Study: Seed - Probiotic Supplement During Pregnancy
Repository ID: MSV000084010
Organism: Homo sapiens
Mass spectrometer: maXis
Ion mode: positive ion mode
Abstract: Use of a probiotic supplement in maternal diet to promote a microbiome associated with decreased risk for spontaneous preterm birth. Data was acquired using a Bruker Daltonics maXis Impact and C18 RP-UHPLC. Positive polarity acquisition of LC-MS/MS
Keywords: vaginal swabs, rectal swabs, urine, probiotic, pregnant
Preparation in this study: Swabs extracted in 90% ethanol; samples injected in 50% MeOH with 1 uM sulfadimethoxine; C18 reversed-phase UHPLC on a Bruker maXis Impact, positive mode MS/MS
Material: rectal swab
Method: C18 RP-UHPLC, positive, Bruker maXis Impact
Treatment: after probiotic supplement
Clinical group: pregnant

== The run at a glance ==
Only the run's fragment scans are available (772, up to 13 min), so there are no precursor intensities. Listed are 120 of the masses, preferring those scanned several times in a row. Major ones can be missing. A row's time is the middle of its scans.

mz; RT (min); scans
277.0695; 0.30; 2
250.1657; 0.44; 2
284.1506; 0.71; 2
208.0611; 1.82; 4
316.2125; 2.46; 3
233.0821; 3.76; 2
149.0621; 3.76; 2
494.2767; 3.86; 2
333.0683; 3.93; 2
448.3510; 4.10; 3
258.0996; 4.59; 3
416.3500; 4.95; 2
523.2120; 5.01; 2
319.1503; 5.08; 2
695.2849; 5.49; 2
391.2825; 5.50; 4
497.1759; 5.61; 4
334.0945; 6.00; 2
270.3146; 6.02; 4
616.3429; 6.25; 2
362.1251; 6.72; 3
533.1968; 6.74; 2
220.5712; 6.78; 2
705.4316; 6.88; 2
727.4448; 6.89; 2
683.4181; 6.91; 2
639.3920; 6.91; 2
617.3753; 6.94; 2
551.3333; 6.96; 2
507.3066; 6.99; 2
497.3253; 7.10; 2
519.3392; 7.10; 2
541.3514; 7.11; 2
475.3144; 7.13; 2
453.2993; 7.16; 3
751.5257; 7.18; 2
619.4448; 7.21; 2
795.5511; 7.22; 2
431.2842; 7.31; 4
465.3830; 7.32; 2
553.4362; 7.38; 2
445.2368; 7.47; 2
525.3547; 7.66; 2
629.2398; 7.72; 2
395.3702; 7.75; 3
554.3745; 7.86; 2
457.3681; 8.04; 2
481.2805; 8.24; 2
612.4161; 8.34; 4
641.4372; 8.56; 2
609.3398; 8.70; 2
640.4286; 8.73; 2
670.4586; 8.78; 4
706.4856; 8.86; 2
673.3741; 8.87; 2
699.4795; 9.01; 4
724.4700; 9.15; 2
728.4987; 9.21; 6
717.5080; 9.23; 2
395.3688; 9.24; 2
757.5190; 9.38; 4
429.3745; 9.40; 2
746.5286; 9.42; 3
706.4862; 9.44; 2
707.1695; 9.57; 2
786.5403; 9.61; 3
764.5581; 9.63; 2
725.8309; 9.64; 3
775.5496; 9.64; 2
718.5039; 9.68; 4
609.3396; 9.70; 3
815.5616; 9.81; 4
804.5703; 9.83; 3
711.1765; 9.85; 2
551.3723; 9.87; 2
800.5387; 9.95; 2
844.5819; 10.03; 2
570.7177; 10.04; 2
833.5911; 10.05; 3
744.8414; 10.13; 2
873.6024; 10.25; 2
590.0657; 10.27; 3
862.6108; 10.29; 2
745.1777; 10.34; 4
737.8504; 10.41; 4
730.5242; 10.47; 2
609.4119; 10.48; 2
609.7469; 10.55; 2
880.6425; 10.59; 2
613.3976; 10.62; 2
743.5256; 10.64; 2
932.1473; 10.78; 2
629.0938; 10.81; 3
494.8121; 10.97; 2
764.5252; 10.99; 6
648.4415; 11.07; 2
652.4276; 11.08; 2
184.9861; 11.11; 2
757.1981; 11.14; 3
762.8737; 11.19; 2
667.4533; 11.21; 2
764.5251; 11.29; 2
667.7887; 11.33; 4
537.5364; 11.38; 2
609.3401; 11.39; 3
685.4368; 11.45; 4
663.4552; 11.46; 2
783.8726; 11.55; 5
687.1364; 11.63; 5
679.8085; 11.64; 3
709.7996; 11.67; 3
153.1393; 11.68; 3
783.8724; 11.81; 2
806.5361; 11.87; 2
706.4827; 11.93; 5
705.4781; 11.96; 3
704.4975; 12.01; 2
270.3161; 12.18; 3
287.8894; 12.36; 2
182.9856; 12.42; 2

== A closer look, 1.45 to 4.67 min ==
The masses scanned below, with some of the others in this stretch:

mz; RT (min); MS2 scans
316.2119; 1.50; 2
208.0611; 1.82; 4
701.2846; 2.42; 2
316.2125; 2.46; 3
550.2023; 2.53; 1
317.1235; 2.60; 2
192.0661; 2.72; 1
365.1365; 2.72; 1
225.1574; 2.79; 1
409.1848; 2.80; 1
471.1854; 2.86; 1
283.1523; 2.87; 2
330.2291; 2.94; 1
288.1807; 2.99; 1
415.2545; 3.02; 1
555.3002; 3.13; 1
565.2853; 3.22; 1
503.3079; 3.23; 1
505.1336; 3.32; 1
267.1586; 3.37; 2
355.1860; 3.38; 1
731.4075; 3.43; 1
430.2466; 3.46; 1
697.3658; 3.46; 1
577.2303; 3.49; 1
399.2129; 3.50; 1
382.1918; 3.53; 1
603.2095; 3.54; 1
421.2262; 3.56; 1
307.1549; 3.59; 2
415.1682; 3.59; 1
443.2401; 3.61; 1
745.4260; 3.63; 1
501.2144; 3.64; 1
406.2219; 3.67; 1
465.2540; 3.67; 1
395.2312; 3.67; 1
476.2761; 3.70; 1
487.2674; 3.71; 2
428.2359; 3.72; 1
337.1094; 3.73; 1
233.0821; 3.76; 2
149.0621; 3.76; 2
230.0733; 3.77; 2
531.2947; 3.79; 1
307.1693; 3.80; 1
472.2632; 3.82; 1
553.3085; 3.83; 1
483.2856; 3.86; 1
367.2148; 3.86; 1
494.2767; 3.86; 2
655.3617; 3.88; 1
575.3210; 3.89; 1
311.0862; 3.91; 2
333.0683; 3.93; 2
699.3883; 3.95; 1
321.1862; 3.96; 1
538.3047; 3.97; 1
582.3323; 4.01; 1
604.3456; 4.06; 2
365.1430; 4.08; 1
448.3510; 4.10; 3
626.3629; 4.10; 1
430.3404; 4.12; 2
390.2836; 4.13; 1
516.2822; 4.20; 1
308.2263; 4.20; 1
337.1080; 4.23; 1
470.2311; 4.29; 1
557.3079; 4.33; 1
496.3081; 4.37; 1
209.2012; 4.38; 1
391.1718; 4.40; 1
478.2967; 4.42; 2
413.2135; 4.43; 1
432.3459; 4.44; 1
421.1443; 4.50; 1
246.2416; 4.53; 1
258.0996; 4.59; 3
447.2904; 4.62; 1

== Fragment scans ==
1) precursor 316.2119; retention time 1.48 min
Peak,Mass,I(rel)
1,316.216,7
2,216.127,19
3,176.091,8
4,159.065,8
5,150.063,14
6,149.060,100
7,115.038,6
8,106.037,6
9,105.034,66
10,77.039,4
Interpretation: Best ion formula, uncertain: C16H30NO5+. This scan alone may not settle the call.
Peaks: 176.091 = C7H14NO4+ (loss of C9H16O); 159.065 = C7H11O4+ (loss of C9H19NO); 149.060 = C9H9O2+; 115.038 = C5H7O3+; 105.034 = C7H5O+; 77.039 = C6H5+

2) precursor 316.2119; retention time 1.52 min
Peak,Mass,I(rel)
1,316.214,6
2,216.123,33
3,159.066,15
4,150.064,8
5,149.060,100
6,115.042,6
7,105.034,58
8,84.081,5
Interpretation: Likely formula C16H29NO5 ([M+H]+, ion C16H30NO5+). This scan alone may not settle the call.
Chance of each structure for C16H29NO5 [M+H]+: 29% COC(=O)CCC(=O)OCCN1C(C)(C)CC(O)CC1(C)C; 5% C=C(CC(=O)OC)OOCCN1C(C)(C)CC(O)CC1(C)C; 3% COC(=O)CCC(=O)OCCN1C(C)(C)CCC(O)C1(C)C; 63% not listed
Peaks: 316.214 = C16H30NO5+ precursor; 216.123 = C10H18NO4+ (loss of C6H12O); 149.060 = C9H9O2+; 84.081 = C5H10N+

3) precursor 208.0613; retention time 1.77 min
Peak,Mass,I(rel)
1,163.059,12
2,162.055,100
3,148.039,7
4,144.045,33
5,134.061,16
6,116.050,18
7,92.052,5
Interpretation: Precursor loses CH2O2 to 162.055, CH2O2 + H2O to 144.045, C2H2O3 to 134.061. Formula: undetermined. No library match.

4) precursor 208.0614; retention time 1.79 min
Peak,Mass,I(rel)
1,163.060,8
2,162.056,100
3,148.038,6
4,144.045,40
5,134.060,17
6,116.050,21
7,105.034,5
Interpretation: Precursor loses CH2O2 to 162.056, CH2O2 + H2O to 144.045. By mass alone: 116.050 C8H6N+. Formula: undetermined. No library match.

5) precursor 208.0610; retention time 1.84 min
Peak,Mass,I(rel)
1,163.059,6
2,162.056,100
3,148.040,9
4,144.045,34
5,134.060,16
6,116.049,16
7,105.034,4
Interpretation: Precursor loses CH2O2 to 162.056, CH2O2 + H2O to 144.045, C2H2O3 to 134.060. By mass alone: 116.049 C8H6N+. Formula: undetermined. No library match.

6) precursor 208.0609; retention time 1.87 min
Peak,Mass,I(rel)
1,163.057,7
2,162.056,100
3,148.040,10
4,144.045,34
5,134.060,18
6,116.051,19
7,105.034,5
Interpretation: Precursor loses CH2O2 to 162.056, C2H4O2 to 148.040, CH2O2 + H2O to 144.045, C2H2O3 to 134.060. Formula: undetermined. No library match.

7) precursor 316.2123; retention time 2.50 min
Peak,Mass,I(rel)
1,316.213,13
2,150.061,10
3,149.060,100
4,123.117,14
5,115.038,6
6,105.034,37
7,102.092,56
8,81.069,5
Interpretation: Tentatively the lipid CAR 9:1;O (C16H29NO5, [M+H]+). This scan alone may not settle the call.
Peaks: 316.213 = C16H30NO5+ precursor; 149.060 = C9H9O2+; 123.117 = C9H15+ (loss of C7H15NO5); 115.038 = C5H7O3+; 105.034 = C7H5O+; 102.092 = C5H12NO+; 81.069 = C6H9+

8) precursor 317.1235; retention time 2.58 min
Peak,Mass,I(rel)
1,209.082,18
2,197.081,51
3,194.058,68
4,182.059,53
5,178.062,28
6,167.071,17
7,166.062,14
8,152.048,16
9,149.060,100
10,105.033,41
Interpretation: Best ion formula, uncertain: C14H21O8+. This scan alone may not settle the call.
Peaks: 197.081 = C10H13O4+ (loss of C4H8O4); 194.058 = C10H10O4+•; 178.062 = C10H10O3+•; 166.062 = C9H10O3+•; 149.060 = C9H9O2+ (loss of C5H12O6); 105.033 = C7H5O+

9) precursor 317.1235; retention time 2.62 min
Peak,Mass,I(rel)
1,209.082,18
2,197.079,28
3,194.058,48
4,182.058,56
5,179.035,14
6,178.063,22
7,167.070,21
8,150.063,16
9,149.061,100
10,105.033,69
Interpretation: Best ion formula, uncertain: C14H21O8+. This scan alone may not settle the call.

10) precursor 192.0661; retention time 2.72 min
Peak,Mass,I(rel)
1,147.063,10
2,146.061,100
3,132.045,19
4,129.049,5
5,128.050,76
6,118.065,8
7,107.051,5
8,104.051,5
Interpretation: Precursor loses CH2O2 to 146.061, C2H4O2 to 132.045, CH2O2 + H2O to 128.050. By mass alone: 118.065 C8H8N+. Formula: undetermined. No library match.

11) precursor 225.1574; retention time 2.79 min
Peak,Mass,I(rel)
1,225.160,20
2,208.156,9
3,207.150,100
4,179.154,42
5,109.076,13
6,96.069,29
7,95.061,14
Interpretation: Composition C12H21N2O2+; not identified further.

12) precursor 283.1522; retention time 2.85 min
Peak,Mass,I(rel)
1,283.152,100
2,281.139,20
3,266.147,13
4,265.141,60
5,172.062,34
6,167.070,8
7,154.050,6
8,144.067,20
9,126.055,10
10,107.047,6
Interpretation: Formula: undetermined. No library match.

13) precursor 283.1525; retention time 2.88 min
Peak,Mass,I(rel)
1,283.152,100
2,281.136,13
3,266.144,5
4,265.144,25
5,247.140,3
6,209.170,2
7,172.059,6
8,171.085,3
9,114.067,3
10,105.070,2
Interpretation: Best ion formula, uncertain: C15H23O5+. This spectrum alone may not be enough to confirm it.
Peaks: 283.152 = C15H23O5+ precursor; 265.144 = C15H21O4+ (loss of H2O); 105.070 = C8H9+ (loss of C7H14O5)

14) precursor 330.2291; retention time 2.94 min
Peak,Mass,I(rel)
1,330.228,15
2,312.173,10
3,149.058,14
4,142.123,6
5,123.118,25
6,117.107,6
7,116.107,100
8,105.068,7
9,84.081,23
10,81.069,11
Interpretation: By mass alone: 116.107 C6H14NO+, 84.081 C5H10N+, 81.069 C6H9+. Commonly read as 84.081 (lysine or pipecolate immonium), though other structures fit. Tentative formulas, best first: C16H33N3O2P+, score 0.10. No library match.

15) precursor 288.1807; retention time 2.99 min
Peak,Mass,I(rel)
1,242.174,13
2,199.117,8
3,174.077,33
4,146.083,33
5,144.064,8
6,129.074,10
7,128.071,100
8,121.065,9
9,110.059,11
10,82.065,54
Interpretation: By mass alone: 82.065 C5H8N+. Formula: undetermined. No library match.

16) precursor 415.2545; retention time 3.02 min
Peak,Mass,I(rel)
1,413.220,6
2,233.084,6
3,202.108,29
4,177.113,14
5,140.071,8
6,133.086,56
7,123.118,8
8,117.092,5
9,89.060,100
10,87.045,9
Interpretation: By mass alone: 133.086 C6H13O3+, 89.060 C4H9O2+. Commonly read as 133.086 (polyethylene glycol unit), 89.060 (polyethylene glycol unit), though other structures fit. Formula: undetermined. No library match.

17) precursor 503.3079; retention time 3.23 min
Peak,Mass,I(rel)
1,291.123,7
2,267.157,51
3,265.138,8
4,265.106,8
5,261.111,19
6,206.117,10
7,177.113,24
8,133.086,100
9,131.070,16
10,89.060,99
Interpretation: By mass alone: 133.086 C6H13O3+, 131.070 C6H11O3+, 89.060 C4H9O2+. Commonly read as 133.086 (polyethylene glycol unit), 89.060 (polyethylene glycol unit), though other structures fit. Formula: undetermined. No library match.

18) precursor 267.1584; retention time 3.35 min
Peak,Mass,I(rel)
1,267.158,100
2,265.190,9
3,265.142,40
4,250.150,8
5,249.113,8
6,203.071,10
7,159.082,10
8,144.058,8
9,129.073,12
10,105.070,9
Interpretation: Best ion formula, uncertain: C15H23O4+.

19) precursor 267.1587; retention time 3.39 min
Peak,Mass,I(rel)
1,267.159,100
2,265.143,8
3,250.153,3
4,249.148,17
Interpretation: Likely formula C15H22O4 ([M+H]+, ion C15H23O4+).
Peaks: 267.159 = C15H23O4+ precursor; 249.148 = C15H21O3+ (loss of H2O)

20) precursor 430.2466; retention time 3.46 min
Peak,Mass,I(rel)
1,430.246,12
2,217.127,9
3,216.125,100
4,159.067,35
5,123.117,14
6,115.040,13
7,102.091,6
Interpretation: By mass alone: 123.117 C9H15+, 102.091 C5H12NO+. Formula: undetermined. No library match.

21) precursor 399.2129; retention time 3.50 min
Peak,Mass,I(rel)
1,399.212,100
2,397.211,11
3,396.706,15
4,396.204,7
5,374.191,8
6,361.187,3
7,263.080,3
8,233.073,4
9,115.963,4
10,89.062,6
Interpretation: Formula: undetermined. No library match.

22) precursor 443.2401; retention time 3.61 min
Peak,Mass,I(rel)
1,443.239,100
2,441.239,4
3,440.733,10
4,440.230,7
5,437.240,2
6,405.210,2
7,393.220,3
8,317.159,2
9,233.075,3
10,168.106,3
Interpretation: Formula: undetermined. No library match.

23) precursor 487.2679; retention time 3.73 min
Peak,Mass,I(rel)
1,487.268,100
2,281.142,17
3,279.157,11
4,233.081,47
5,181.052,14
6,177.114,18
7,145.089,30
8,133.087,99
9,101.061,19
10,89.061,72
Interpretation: Formula: undetermined. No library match.

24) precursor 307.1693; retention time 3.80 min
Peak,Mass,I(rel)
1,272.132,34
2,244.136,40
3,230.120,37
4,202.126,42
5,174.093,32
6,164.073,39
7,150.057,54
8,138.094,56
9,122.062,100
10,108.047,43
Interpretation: Formula: undetermined. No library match.

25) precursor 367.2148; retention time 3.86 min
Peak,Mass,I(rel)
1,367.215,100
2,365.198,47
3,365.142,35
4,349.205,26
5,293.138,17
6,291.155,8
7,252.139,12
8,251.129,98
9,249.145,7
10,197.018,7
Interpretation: Precursor loses H2O to 349.205. Formula: undetermined. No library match.

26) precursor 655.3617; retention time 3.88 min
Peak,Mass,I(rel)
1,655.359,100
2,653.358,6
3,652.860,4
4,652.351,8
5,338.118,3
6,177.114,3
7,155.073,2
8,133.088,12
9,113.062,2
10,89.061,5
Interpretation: Formula: undetermined. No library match.

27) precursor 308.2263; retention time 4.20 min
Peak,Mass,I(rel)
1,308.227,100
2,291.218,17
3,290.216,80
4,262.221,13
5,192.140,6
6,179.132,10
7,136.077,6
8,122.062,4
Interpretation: Precursor loses H2O to 290.216, CH2O2 to 262.221. Formula: undetermined. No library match.

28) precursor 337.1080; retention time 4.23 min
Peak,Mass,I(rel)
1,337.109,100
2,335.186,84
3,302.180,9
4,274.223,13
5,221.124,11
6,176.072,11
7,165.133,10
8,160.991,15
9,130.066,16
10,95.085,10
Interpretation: By mass alone: 95.085 C7H11+. Formula: undetermined. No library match.

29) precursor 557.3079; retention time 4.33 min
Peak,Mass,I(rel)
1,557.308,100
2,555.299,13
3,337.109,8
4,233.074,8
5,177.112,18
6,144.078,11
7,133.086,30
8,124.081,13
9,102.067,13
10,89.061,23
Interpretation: By mass alone: 133.086 C6H13O3+. Commonly read as 133.086 (polyethylene glycol unit), though other structures fit. Formula: undetermined. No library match.

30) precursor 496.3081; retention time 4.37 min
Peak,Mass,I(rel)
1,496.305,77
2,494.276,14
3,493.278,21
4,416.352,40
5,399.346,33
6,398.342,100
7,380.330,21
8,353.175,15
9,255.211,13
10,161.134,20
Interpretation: Precursor loses SO3 to 416.352. Formula: undetermined. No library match.

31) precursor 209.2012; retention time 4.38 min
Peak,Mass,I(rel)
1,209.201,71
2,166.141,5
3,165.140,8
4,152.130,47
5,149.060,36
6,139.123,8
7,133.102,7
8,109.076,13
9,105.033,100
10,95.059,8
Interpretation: Likely formula C13H24N2 ([M+H]+, ion C13H25N2+). Much of the strong signal is not assigned to this ion.

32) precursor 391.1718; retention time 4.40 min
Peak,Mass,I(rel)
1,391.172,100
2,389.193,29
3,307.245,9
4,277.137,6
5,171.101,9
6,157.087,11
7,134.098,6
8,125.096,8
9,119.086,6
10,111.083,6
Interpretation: By mass alone: 125.096 C8H13O+, 119.086 C9H11+. Formula: undetermined. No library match.

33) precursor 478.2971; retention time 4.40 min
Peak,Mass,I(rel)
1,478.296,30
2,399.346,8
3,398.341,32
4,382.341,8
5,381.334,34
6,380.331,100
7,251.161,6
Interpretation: Best ion formula, uncertain: C27H44NO4S+. Likely class: Steroids and steroid derivatives.
Peaks: 478.296 = C27H44NO4S+ precursor; 398.341 = C27H44NO+ (loss of SO3); 380.331 = C27H42N+ (loss of H2O4S)

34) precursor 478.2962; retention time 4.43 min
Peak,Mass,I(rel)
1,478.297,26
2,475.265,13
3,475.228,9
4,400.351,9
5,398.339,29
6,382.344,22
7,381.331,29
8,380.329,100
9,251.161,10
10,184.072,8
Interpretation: Best ion formula, uncertain: C27H44NO4S+.
Peaks: 478.297 = C27H44NO4S+ precursor; 398.339 = C27H44NO+ (loss of SO3); 382.344 = C27H44N+ (loss of O4S); 380.329 = C27H42N+ (loss of H2O4S)

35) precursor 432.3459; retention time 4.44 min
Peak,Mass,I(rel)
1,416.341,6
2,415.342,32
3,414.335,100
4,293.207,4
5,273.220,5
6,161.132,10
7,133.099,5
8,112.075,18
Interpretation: Tentatively CC1CNC2C(C)C3C(CC4C5CCC6CC(O)CCC6(C)C5CCC43C)OC2(O)C1 or a related isomer (C27H45NO3, [M+H]+).
Chance of each structure for C27H45NO3 [M+H]+: 35% CC1CNC2C(C)C3C(CC4C5CCC6CC(O)CCC6(C)C5CCC43C)OC2(O)C1; 6% CC1CNC2(CC1O)OC1CC3C4CCC5CC(O)CCC5(C)C4CCC3(C)C1C2C; 3% Peimine, CC1CCC2N(C1)CC1C3CC4C(CC(O)C5CC(O)CCC54C)C3CCC1C2(C)O; 56% not listed
Peaks: 415.342 = C27H45NO2+•; 414.335 = C27H44NO2+ (loss of H2O); 273.220 = C19H29O+ (loss of C8H17NO2); 161.132 = C12H17+; 112.075 = C6H10NO+

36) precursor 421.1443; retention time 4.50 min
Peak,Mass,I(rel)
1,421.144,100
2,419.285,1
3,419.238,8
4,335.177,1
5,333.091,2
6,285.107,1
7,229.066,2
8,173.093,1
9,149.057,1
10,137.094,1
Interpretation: Best ion formula, uncertain: C19H26NaO9+. Another ion of the same compound would help confirm this.

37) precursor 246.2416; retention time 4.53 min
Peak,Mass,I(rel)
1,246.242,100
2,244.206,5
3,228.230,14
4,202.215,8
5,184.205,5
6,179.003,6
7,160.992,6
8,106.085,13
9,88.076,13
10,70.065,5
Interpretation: Composition C14H32NO2+; not identified further. This scan alone may not settle the call.
Chance of each structure: 23% Myristic acid, CCCCCCCCCCCCCC(=O)O as [M+NH4]+; 7% 2-[decyl(2-hydroxyethyl)amino]ethanol, CCCCCCCCCCN(CCO)CCO as [M+H]+; 70% not listed
Peaks: 246.242 = C14H32NO2+ precursor; 202.215 = C12H28NO+ (loss of C2H4O); 184.205 = C12H26N+ (loss of C2H6O2); 106.085 = C4H12NO2+ (loss of C10H20); 88.076 = C4H10NO+ (loss of C10H22O); 70.065 = C4H8N+

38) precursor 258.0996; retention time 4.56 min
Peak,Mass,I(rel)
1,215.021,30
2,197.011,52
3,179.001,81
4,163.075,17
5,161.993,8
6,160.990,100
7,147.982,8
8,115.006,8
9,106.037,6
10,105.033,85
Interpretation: Reads as calcium adduct ion (CaC10H20NO4+).

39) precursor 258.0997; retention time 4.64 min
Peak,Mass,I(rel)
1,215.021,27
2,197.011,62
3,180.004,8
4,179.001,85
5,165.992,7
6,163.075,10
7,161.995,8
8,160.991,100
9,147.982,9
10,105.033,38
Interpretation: Likely metal adduct ion.

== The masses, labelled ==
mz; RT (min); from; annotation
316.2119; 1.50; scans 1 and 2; probably C16H29NO5 [M+H]+
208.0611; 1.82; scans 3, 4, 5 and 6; unknown
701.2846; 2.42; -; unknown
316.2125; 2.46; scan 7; tentatively CAR 9:1;O, C16H29NO5 [M+H]+
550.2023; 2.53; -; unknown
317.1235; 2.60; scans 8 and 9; tentatively C14H21O8+
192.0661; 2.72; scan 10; unknown
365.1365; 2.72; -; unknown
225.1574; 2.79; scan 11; probably C12H21N2O2+
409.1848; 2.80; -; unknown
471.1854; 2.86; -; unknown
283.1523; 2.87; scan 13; tentatively C15H23O5+
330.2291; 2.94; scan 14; unknown
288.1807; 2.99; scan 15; unknown
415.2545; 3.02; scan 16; unknown
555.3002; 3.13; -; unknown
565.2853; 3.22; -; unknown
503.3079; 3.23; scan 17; unknown
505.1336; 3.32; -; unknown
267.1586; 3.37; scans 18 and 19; probably C15H22O4 [M+H]+
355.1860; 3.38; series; likely a PEG-type polymer or detergent, in a series with steps of C2H4O
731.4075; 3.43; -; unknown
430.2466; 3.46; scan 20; unknown
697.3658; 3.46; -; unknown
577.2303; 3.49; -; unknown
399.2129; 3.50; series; likely a PEG-type polymer or detergent, in a series with steps of C2H4O
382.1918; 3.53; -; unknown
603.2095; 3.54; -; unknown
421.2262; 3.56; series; likely a PEG-type polymer or detergent, in a series with steps of C2H4O
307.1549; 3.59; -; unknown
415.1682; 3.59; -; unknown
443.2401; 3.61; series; likely a PEG-type polymer or detergent, in a series with steps of C2H4O
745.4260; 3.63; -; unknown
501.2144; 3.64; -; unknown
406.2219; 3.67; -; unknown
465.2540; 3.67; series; likely a PEG-type polymer or detergent, in a series with steps of C2H4O
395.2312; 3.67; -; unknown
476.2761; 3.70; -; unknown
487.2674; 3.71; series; likely a PEG-type polymer or detergent, in a series with steps of C2H4O
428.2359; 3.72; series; likely a PEG-type polymer or detergent, in a series with steps of C2H4O
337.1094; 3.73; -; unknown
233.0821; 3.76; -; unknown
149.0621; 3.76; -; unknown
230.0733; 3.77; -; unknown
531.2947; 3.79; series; likely a PEG-type polymer or detergent, in a series with steps of C2H4O
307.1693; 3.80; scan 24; unknown
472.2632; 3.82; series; likely a PEG-type polymer or detergent, in a series with steps of C2H4O
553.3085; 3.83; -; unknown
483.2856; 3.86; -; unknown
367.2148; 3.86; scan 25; unknown
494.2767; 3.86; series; likely a PEG-type polymer or detergent, in a series with steps of C2H4O
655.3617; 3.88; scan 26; unknown
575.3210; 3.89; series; likely a PEG-type polymer or detergent, in a series with steps of C2H4O
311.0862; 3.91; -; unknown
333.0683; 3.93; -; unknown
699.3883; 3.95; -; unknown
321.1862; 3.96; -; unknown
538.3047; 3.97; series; likely a PEG-type polymer or detergent, in a series with steps of C2H4O
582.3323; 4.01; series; likely a PEG-type polymer or detergent, in a series with steps of C2H4O
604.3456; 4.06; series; likely a PEG-type polymer or detergent, in a series with steps of C2H4O
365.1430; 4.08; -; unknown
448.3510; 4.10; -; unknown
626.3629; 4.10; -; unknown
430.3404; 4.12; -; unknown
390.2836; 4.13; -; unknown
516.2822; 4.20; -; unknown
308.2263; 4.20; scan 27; unknown
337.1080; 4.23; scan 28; unknown
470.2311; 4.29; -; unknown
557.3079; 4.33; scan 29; unknown
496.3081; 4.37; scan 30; unknown
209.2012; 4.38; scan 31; probably C13H24N2 [M+H]+ (the spectrum may be mixed)
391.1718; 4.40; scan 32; unknown
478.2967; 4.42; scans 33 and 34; tentatively C27H44NO4S+
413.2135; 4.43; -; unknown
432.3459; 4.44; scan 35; tentatively CC1CNC2C(C)C3C(CC4C5CCC6CC(O)CCC6(C)C5CCC43C)OC2(O)C1 or an isomer, C27H45NO3 [M+H]+
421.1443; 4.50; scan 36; tentatively C19H26NaO9+
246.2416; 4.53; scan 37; probably C14H32NO2+
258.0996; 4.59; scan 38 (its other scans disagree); probably a calcium adduct ion
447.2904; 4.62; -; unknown